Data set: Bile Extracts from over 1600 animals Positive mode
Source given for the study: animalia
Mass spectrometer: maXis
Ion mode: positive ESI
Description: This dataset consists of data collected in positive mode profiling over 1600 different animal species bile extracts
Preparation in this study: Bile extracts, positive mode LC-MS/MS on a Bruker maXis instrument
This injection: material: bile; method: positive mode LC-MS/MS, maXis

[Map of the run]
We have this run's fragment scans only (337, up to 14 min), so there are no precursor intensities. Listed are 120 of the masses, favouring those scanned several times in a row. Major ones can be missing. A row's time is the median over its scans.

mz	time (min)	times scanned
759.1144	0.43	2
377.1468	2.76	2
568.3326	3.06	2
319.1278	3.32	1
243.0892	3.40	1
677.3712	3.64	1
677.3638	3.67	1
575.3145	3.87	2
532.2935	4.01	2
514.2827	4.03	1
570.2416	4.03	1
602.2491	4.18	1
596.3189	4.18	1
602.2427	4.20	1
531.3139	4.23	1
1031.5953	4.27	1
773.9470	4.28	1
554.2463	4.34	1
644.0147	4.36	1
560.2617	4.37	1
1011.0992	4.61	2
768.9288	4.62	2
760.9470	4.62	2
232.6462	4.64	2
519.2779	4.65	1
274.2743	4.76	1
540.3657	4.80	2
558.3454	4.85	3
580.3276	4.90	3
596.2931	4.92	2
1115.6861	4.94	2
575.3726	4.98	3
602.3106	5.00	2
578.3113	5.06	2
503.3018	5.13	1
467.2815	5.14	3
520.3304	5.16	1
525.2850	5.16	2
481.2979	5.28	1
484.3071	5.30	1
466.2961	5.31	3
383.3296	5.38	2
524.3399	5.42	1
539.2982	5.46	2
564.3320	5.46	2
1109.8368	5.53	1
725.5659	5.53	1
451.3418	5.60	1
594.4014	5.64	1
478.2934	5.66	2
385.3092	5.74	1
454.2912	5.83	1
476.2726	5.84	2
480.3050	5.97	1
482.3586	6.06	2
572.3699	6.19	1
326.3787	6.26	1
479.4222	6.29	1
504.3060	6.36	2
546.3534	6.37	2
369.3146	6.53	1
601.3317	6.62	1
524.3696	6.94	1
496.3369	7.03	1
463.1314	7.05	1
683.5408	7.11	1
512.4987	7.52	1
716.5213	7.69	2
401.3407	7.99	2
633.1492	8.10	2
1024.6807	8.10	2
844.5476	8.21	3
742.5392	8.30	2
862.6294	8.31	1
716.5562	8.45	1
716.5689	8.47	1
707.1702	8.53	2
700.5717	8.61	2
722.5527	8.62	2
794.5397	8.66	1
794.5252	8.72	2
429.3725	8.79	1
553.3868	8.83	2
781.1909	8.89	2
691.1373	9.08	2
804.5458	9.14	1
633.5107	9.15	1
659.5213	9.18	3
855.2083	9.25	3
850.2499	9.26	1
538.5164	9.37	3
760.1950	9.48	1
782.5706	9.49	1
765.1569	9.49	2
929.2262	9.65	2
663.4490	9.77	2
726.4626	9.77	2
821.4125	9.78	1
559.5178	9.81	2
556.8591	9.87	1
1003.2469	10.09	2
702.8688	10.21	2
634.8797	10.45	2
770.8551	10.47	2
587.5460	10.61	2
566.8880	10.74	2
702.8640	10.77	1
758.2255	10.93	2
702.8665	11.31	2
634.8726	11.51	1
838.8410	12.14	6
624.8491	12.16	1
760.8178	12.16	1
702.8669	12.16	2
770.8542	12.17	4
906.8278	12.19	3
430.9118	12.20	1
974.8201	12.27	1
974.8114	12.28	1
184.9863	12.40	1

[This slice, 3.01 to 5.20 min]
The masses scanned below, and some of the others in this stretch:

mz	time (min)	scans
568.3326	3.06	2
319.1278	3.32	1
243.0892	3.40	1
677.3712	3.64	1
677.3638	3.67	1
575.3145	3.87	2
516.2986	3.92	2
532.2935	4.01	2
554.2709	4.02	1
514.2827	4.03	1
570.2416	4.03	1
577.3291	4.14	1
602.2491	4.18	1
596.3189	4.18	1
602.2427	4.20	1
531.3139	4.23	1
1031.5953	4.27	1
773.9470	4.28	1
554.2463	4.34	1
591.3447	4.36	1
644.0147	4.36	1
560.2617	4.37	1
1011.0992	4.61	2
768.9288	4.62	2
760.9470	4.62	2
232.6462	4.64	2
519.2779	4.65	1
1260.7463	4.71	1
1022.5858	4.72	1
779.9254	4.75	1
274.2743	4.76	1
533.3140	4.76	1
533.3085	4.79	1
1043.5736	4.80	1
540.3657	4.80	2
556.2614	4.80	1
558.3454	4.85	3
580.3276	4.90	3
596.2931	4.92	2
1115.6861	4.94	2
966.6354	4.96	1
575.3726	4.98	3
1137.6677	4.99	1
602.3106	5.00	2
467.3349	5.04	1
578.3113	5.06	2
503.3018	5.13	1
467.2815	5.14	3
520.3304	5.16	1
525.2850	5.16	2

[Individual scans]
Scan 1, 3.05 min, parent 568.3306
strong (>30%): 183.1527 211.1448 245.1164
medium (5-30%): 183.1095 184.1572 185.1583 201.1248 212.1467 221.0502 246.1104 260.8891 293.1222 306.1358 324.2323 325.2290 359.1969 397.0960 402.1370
Ion formula probably C27H46N5O8+.
Annotated peaks: 183.1095: C4H15N4O4+; 201.1248: C9H17N2O3+; 211.1448: C11H19N2O2+; 221.0502: C5H9N4O6+; 324.2323: C22H30NO+; 325.2290: C21H29N2O+

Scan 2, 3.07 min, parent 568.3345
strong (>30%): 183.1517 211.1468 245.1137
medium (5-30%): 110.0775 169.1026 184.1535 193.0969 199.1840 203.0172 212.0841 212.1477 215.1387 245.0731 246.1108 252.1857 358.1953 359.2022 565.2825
Ion formula probably C27H46N5O8+.
Annotated peaks: 169.1026: C13H13+; 193.0969: C10H13N2O2+; 211.1468: C16H19+; 215.1387: C10H19N2O3+; 245.1137: C10H17N2O5+

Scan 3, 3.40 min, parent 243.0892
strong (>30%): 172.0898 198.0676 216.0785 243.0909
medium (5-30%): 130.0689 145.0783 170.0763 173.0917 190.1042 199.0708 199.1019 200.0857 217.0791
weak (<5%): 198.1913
[M+H]+ of lumichrome (C12H10N4O2); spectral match. c1c(C)c(C)cc2nc3[nH]c(=O)[nH]c(=O)c3nc12.
Annotated peaks: 198.0676: C11H8N3O+; 216.0785: C11H10N3O2+; 243.0909: C12H11N4O2+ precursor

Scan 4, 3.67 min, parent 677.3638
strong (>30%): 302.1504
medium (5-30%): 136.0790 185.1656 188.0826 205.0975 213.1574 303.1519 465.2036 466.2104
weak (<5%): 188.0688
Ion C36H49N6O7+, likely [M+H]+ of C36H48N6O7; structure open.
Candidates for C36H48N6O7 [M+H]+, with the chance of each: 0.20 CCC(C)C(N)C(=O)NC(C(=O)NC(Cc1ccc(O)cc1)C(=O)N1CCCC1C(=O)NC(Cc1c[nH]c2ccccc12)C(=O)O)C(C)C; 0.13 CCC(C)C(NC(=O)C(N)C(C)C)C(=O)NC(Cc1ccc(O)cc1)C(=O)N1CCCC1C(=O)NC(Cc1c[nH]c2ccccc12)C(=O)O (in silico); 0.67 other
Annotated peaks: 185.1656: C10H21N2O+; 188.0826: C10H10N3O+; 205.0975: C11H13N2O2+; 302.1504: C16H20N3O3+; 465.2036: C26H29N2O6+; 466.2104: C24H28N5O5+

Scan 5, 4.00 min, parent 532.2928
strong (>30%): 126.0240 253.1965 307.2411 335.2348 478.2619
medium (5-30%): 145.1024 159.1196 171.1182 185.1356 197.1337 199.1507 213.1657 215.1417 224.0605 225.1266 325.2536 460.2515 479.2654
Ion C26H46NO8S+, likely [M+H]+ of C26H45NO8S; structure open.
Candidates for C26H45NO8S [M+H]+, with the chance of each: 0.45 CC(CC(O)C(=O)NCCS(=O)(=O)O)C1CCC2C3C(O)CC4CC(O)CCC4(C)C3CC(O)C12C; 0.07 CC(CC(O)C(=O)NCCS(=O)(=O)O)C1CC(O)C2C3C(O)CC4CC(O)CCC4(C)C3CCC12C; 0.48 other
Annotated peaks: 145.1024: C11H13+; 159.1196: C9H19S+; 171.1182: C13H15+; 185.1356: C11H21S+; 197.1337: C15H17+; 199.1507: C12H23S+; 215.1417: C15H19O+; 224.0605: C7H14NO5S+; 225.1266: C16H17O+; 307.2411: C23H31+; 335.2348: C24H31O+; 460.2515: C26H38NO4S+; 478.2619: C26H40NO5S+

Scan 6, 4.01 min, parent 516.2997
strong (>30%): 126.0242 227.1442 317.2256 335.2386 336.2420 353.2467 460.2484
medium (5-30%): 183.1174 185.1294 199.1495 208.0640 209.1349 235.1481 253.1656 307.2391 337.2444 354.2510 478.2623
Likely Taurocholic acid, CC(CCC(=O)NCCS(=O)(=O)O)C1CCC2C3C(O)CC4CC(O)CCC4(C)C3CC(O)C12C or a close isomer (C26H45NO7S, [M+H]+). Likely class: Steroids and steroid derivatives.
Candidates for C26H45NO7S [M+H]+, with the chance of each: 0.06 Taurocholic acid, CC(CCC(=O)NCCS(=O)(=O)O)C1CCC2C3C(O)CC4CC(O)CCC4(C)C3CC(O)C12C; 0.06 CC(CCC(=O)NCCS(=O)(=O)O)C1CCC2C3(O)CCC4CC(O)CCC4(C)C3CC(O)C12C; 0.06 CC(CCC(=O)O)C1CCC2C3C(O)CC4CC(O)CC(S(=O)(=O)CCN)C4(C)C3CC(O)C12C; 0.82 other
Annotated peaks: 183.1174: C14H15+; 199.1495: C15H19+; 208.0640: C7H14NO4S+; 227.1442: C16H19O+; 235.1481: C18H19+; 253.1656: C11H25O6+; 317.2256: C24H29+; 353.2467: C24H33O2+

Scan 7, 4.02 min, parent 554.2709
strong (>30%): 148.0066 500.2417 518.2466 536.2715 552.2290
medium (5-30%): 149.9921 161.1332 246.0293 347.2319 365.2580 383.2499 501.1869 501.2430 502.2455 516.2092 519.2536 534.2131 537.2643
Ion C26H45NNaO8S+, likely [M+Na]+ of C26H45NO8S; structure open.
Candidates for C26H45NO8S [M+Na]+, with the chance of each: 0.39 CC(CC(O)C(=O)NCCS(=O)(=O)O)C1CCC2C3C(O)CC4CC(O)CCC4(C)C3CC(O)C12C; 0.05 CC(CC(O)C(=O)NCCS(=O)(=O)O)C1CC(O)C2C3C(O)CC4CC(O)CCC4(C)C3CCC12C; 0.56 other
Annotated peaks: 148.0066: C4H6NO3S+; 161.1332: C12H17+; 246.0293: C5H12NO8S+; 536.2715: C26H43NNaO7S+

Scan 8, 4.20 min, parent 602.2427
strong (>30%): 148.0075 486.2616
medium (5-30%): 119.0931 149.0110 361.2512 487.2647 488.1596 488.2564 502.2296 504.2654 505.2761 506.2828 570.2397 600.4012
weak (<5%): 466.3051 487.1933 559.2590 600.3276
C26H45NO9S2, [M+Na]+: CC(CCC(=O)NCCS(=O)(=O)O)C1CCC2C3CCC4CC(OS(=O)(=O)O)CCC4(C)C3CC(O)C12C or an isomer (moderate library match). The isomer CC(CCC(=O)NCCS(=O)(=O)O)C1CCC2C3C(O)CC4CC(OS(=O)(=O)O)CCC4(C)C3CCC12C fits about as well.
Annotated peaks: 148.0075: C4H6NO3S+; 505.2761: C26H42NaO8+

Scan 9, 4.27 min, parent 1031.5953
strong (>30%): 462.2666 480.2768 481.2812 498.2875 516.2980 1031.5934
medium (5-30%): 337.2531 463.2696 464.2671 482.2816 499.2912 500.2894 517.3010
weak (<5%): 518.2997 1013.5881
The ion is C52H91N2O14S2+. Likely class: Steroids and steroid derivatives.
Annotated peaks: 1013.5881: C52H89N2O13S2+; 1031.5934: C52H91N2O14S2+ precursor

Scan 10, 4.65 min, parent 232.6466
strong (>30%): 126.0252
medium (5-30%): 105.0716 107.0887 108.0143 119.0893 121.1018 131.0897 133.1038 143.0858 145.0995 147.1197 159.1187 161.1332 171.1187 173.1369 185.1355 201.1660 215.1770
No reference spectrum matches. No formula scored well.

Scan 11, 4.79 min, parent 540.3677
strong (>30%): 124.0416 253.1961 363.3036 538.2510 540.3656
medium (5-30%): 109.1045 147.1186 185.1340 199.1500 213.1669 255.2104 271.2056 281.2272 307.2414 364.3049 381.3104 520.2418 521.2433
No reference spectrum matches. No formula scored well.

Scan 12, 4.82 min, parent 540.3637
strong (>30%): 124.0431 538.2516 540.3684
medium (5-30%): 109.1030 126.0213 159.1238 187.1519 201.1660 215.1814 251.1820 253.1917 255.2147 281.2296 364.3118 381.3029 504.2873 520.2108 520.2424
Ion formula probably C31H51NNaO5+. Another ion of the same compound would help confirm this. Some main peaks are unassigned, so the spectrum may be mixed.

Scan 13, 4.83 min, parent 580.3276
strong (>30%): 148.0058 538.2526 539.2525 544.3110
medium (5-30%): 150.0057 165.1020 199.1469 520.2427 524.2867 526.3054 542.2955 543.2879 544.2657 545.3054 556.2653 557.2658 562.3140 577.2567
Ion formula probably C29H51NNaO7S+. Some main peaks are unassigned, so the spectrum may be mixed.

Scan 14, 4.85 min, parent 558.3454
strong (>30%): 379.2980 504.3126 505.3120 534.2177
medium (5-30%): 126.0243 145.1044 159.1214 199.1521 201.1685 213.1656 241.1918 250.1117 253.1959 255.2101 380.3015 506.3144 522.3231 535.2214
Ion C29H52NO7S+, likely [M+H]+ of C29H51NO7S; structure open. Likely class: Steroids and steroid derivatives. A better scan would help confirm this.
Candidates for C29H51NO7S [M+H]+, with the chance of each: 0.15 CC(CCC(O)C(C)C(=O)NCCS(=O)(=O)O)C1CCC2C3C(O)CC4CC(O)CCC4(C)C3CCC12C (in silico); 0.85 other
Annotated peaks: 145.1044: C8H17S+; 159.1214: C9H19S+; 199.1521: C12H23S+; 201.1685: C12H25S+; 250.1117: C10H20NO4S+; 253.1959: C19H25+; 255.2101: C19H27+; 379.2980: C27H39O+; 522.3231: C29H48NO5S+

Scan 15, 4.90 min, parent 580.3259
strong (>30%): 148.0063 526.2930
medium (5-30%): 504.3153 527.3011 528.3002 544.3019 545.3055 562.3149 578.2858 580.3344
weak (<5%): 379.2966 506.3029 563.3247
Appears at about the same time as scan 14, and together they fit one molecule, C29H51NO7S, as [M+H]+ there and [M+Na]+ here. That would make the ion C29H51NNaO7S+.
Annotated peaks: 148.0063: C4H6NO3S+; 562.3149: C29H49NNaO6S+; 580.3344: C29H51NNaO7S+ precursor

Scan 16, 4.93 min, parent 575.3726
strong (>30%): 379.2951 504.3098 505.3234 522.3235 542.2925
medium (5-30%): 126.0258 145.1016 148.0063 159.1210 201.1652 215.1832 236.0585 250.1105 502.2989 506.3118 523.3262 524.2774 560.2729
Tentatively CC(CCCC(C)C1CCC2C3C(O)CC4CC(O)CCC4(C)C3CC(O)C12C)C(=O)NCCS(=O)(=O)O or a related isomer (C29H51NO7S, [M+NH4]+). A better scan would help confirm this.
Candidates for C29H51NO7S [M+NH4]+, with the chance of each: 0.21 CC(CCCC(C)C1CCC2C3C(O)CC4CC(O)CCC4(C)C3CC(O)C12C)C(=O)NCCS(=O)(=O)O; 0.03 CC(CCCC(C)C1CCC2C3C(O)CC4CC(O)CC(O)C4(C)C3CCC12C)C(=O)NCCS(=O)(=O)O; 0.76 other
Annotated peaks: 145.1016: C11H13+; 148.0063: C4H6NO3S+; 159.1210: C9H19S+; 201.1652: C15H21+; 215.1832: C13H27S+; 236.0585: C8H14NO5S+; 379.2951: C22H39N2O3+; 522.3235: C29H48NO5S+

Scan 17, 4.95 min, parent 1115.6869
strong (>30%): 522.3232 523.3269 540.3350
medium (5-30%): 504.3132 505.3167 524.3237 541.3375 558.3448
Elutes with scan 16, and the two masses fit one molecule, C29H51NO7S, as [M+NH4]+ there and [2M+H]+ here. So this ion is probably C58H103N2O14S2+.

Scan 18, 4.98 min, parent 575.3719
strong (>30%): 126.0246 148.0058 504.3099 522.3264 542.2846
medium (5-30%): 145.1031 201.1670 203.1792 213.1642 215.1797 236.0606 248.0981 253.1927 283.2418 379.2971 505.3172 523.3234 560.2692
Ion C29H55N2O7S+, likely [M+NH4]+ of C29H51NO7S; structure open.
Candidates for C29H51NO7S [M+NH4]+, with the chance of each: 0.17 CC(CCC(O)C(C)C(=O)NCCS(=O)(=O)O)C1CCC2C3C(O)CC4CC(O)CCC4(C)C3CCC12C (in silico); 0.83 other
Annotated peaks: 145.1031: C11H13+; 148.0058: C4H6NO3S+; 201.1670: C12H25S+; 203.1792: C15H23+; 213.1642: C16H21+; 215.1797: C16H23+; 236.0606: C8H14NO5S+; 253.1927: C14H25N2O2+; 283.2418: C21H31+; 505.3172: C26H49O7S+; 522.3264: C29H48NO5S+; 523.3234: C28H47N2O5S+

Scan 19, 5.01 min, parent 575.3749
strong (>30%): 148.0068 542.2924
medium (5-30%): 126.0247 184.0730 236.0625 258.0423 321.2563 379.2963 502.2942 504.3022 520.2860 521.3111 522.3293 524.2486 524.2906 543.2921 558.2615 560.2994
The ion is C29H55N2O7S+. A better scan would help confirm this. Some main peaks are unassigned, so the spectrum may be mixed.

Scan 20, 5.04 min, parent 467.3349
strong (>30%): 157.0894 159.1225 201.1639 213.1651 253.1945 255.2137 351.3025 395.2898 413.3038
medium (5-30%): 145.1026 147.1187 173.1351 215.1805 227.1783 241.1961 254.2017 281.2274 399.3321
Varanic acid, C27H46O6, [M+H]+, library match (level 2). SMILES C1(C(C)CCC(O)C(C)C(=O)O)CCC2C3C(O)CC4CC(O)CCC4(C)C3CC(O)C12C.
Annotated peaks: 145.1026: C11H13+; 147.1187: C11H15+; 201.1639: C15H21+; 213.1651: C16H21+; 215.1805: C16H23+; 227.1783: C17H23+; 241.1961: C18H25+; 253.1945: C19H25+; 255.2137: C19H27+; 351.3025: C26H39+; 413.3038: C27H41O3+

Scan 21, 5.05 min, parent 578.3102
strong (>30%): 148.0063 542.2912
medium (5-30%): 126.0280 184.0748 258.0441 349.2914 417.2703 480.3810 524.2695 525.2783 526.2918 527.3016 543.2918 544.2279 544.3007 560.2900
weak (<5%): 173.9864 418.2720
Ion C29H49NNaO7S+, likely [M+Na]+ of C29H49NO7S; structure open.
Annotated peaks: 148.0063: C4H6NO3S+; 173.9864: C5H4NO4S+; 258.0441: C10H12NO5S+; 417.2703: C22H41O5S+

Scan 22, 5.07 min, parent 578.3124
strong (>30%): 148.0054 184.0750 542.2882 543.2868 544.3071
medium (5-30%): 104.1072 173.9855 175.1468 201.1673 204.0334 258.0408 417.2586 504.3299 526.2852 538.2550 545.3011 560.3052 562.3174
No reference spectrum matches. No formula scored well. Neutral losses: H2O to 560.3052. Fragments with one fitting formula: 104.1072 C5H14NO+.

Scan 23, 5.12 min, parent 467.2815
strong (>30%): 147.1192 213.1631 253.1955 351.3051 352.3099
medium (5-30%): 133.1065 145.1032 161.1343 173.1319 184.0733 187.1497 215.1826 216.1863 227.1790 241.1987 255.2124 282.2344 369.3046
Ion C26H43O5S+, likely [M+H-2H2O]+ of C26H46O7S; structure open.
Annotated peaks: 133.1065: C7H17S+; 147.1192: C8H19S+; 161.1343: C12H17+; 173.1319: C13H17+; 187.1497: C14H19+; 213.1631: C16H21+; 215.1826: C13H27S+; 227.1790: C17H23+; 241.1987: C15H29S+; 253.1955: C19H25+; 351.3051: C23H43S+; 369.3046: C22H41O4+

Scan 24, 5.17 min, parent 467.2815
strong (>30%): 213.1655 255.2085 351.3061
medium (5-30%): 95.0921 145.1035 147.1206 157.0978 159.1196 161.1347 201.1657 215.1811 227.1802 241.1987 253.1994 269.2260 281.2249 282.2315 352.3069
Ion C26H43O5S+, likely [M+H-2H2O]+ of C26H46O7S; structure open.
Annotated peaks: 145.1035: C8H17S+; 147.1206: C8H19S+; 159.1196: C9H19S+; 161.1347: C9H21S+; 227.1802: C17H23+; 241.1987: C15H29S+; 253.1994: C16H29S+; 269.2260: C20H29+; 281.2249: C21H29+; 351.3061: C23H43S+

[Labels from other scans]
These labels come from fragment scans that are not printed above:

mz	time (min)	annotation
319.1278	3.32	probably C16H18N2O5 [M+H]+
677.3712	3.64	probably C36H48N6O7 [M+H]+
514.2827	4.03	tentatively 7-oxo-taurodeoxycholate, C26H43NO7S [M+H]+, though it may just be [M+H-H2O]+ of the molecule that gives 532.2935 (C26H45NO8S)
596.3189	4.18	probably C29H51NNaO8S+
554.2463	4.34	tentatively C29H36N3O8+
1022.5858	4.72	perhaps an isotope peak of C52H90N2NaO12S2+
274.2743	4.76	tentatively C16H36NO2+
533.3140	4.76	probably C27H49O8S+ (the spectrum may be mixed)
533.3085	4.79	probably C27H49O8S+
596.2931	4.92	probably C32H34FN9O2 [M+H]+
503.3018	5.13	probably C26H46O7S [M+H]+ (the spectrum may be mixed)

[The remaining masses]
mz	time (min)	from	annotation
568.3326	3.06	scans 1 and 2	tentatively C27H46N5O8+
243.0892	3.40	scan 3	putatively lumichrome, C12H10N4O2 [M+H]+
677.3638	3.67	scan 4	probably C36H48N6O7 [M+H]+
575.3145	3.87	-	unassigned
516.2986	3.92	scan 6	likely Taurocholic acid or an isomer, C26H45NO7S [M+H]+
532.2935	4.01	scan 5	probably C26H45NO8S [M+H]+
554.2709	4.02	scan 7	probably C26H45NO8S [M+Na]+
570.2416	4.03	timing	probably [M+K]+ of the molecule that gives 554.2709 (C26H45NO8S)
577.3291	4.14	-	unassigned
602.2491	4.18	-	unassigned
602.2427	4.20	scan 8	tentatively CC(CCC(=O)NCCS(=O)(=O)O)C1CCC2C3CCC4CC(OS(=O)(=O)O)CCC4(C)C3CC(O)C12C or an isomer, C26H45NO9S2 [M+Na]+
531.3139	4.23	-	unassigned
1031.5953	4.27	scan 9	C52H91N2O14S2+
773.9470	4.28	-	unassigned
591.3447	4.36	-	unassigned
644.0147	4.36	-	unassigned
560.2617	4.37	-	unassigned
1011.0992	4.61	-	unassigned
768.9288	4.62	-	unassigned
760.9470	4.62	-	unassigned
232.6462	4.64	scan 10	unassigned
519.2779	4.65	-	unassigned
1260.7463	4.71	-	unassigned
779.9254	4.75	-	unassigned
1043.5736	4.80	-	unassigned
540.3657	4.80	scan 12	tentatively C31H51NNaO5+ (the spectrum may be mixed)
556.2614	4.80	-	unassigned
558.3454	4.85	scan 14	probably C29H51NO7S [M+H]+
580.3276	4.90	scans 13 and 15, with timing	probably [M+Na]+ of the molecule that gives 575.3726 (C29H51NO7S)
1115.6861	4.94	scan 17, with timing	probably [2M+H]+ of the molecule that gives 575.3726 (C29H51NO7S)
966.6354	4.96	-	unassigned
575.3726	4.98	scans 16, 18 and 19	tentatively CC(CCCC(C)C1CCC2C3C(O)CC4CC(O)CCC4(C)C3CC(O)C12C)C(=O)NCCS(=O)(=O)O or an isomer, C29H51NO7S [M+NH4]+
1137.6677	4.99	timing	probably [2M+Na]+ of the molecule that gives 575.3726 (C29H51NO7S)
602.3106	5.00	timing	probably [M+2Na-H]+ of the molecule that gives 575.3726 (C29H51NO7S)
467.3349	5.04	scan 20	putatively Varanic acid, C27H46O6 [M+H]+
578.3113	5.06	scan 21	probably C29H49NO7S [M+Na]+
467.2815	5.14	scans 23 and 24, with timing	probably [M+H-2H2O]+ of the molecule that gives 503.3018 (C26H46O7S)
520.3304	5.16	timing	probably [M+NH4]+ of the molecule that gives 503.3018 (C26H46O7S)
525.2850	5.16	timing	probably [M+Na]+ of the molecule that gives 503.3018 (C26H46O7S)

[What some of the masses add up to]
- At 4.02 min, 2 masses probably come from one molecule, C26H45NO8S: 554.2709 [M+Na]+ and 570.2416 [M+K]+.
- At 4.98 min, 5 masses probably come from one molecule, tentatively CC(CCCC(C)C1CCC2C3C(O)CC4CC(O)CCC4(C)C3CC(O)C12C)C(=O)NCCS(=O)(=O)O or an isomer (C29H51NO7S): 575.3726 [M+NH4]+, 580.3276 [M+Na]+, 602.3106 [M+2Na-H]+, 1115.6861 [2M+H]+ and 1137.6677 [2M+Na]+.
- At 5.13 min, 4 masses probably come from one molecule, C26H46O7S: 503.3018 [M+H]+, 525.2850 [M+Na]+, 520.3304 [M+NH4]+ and 467.2815 [M+H-2H2O]+.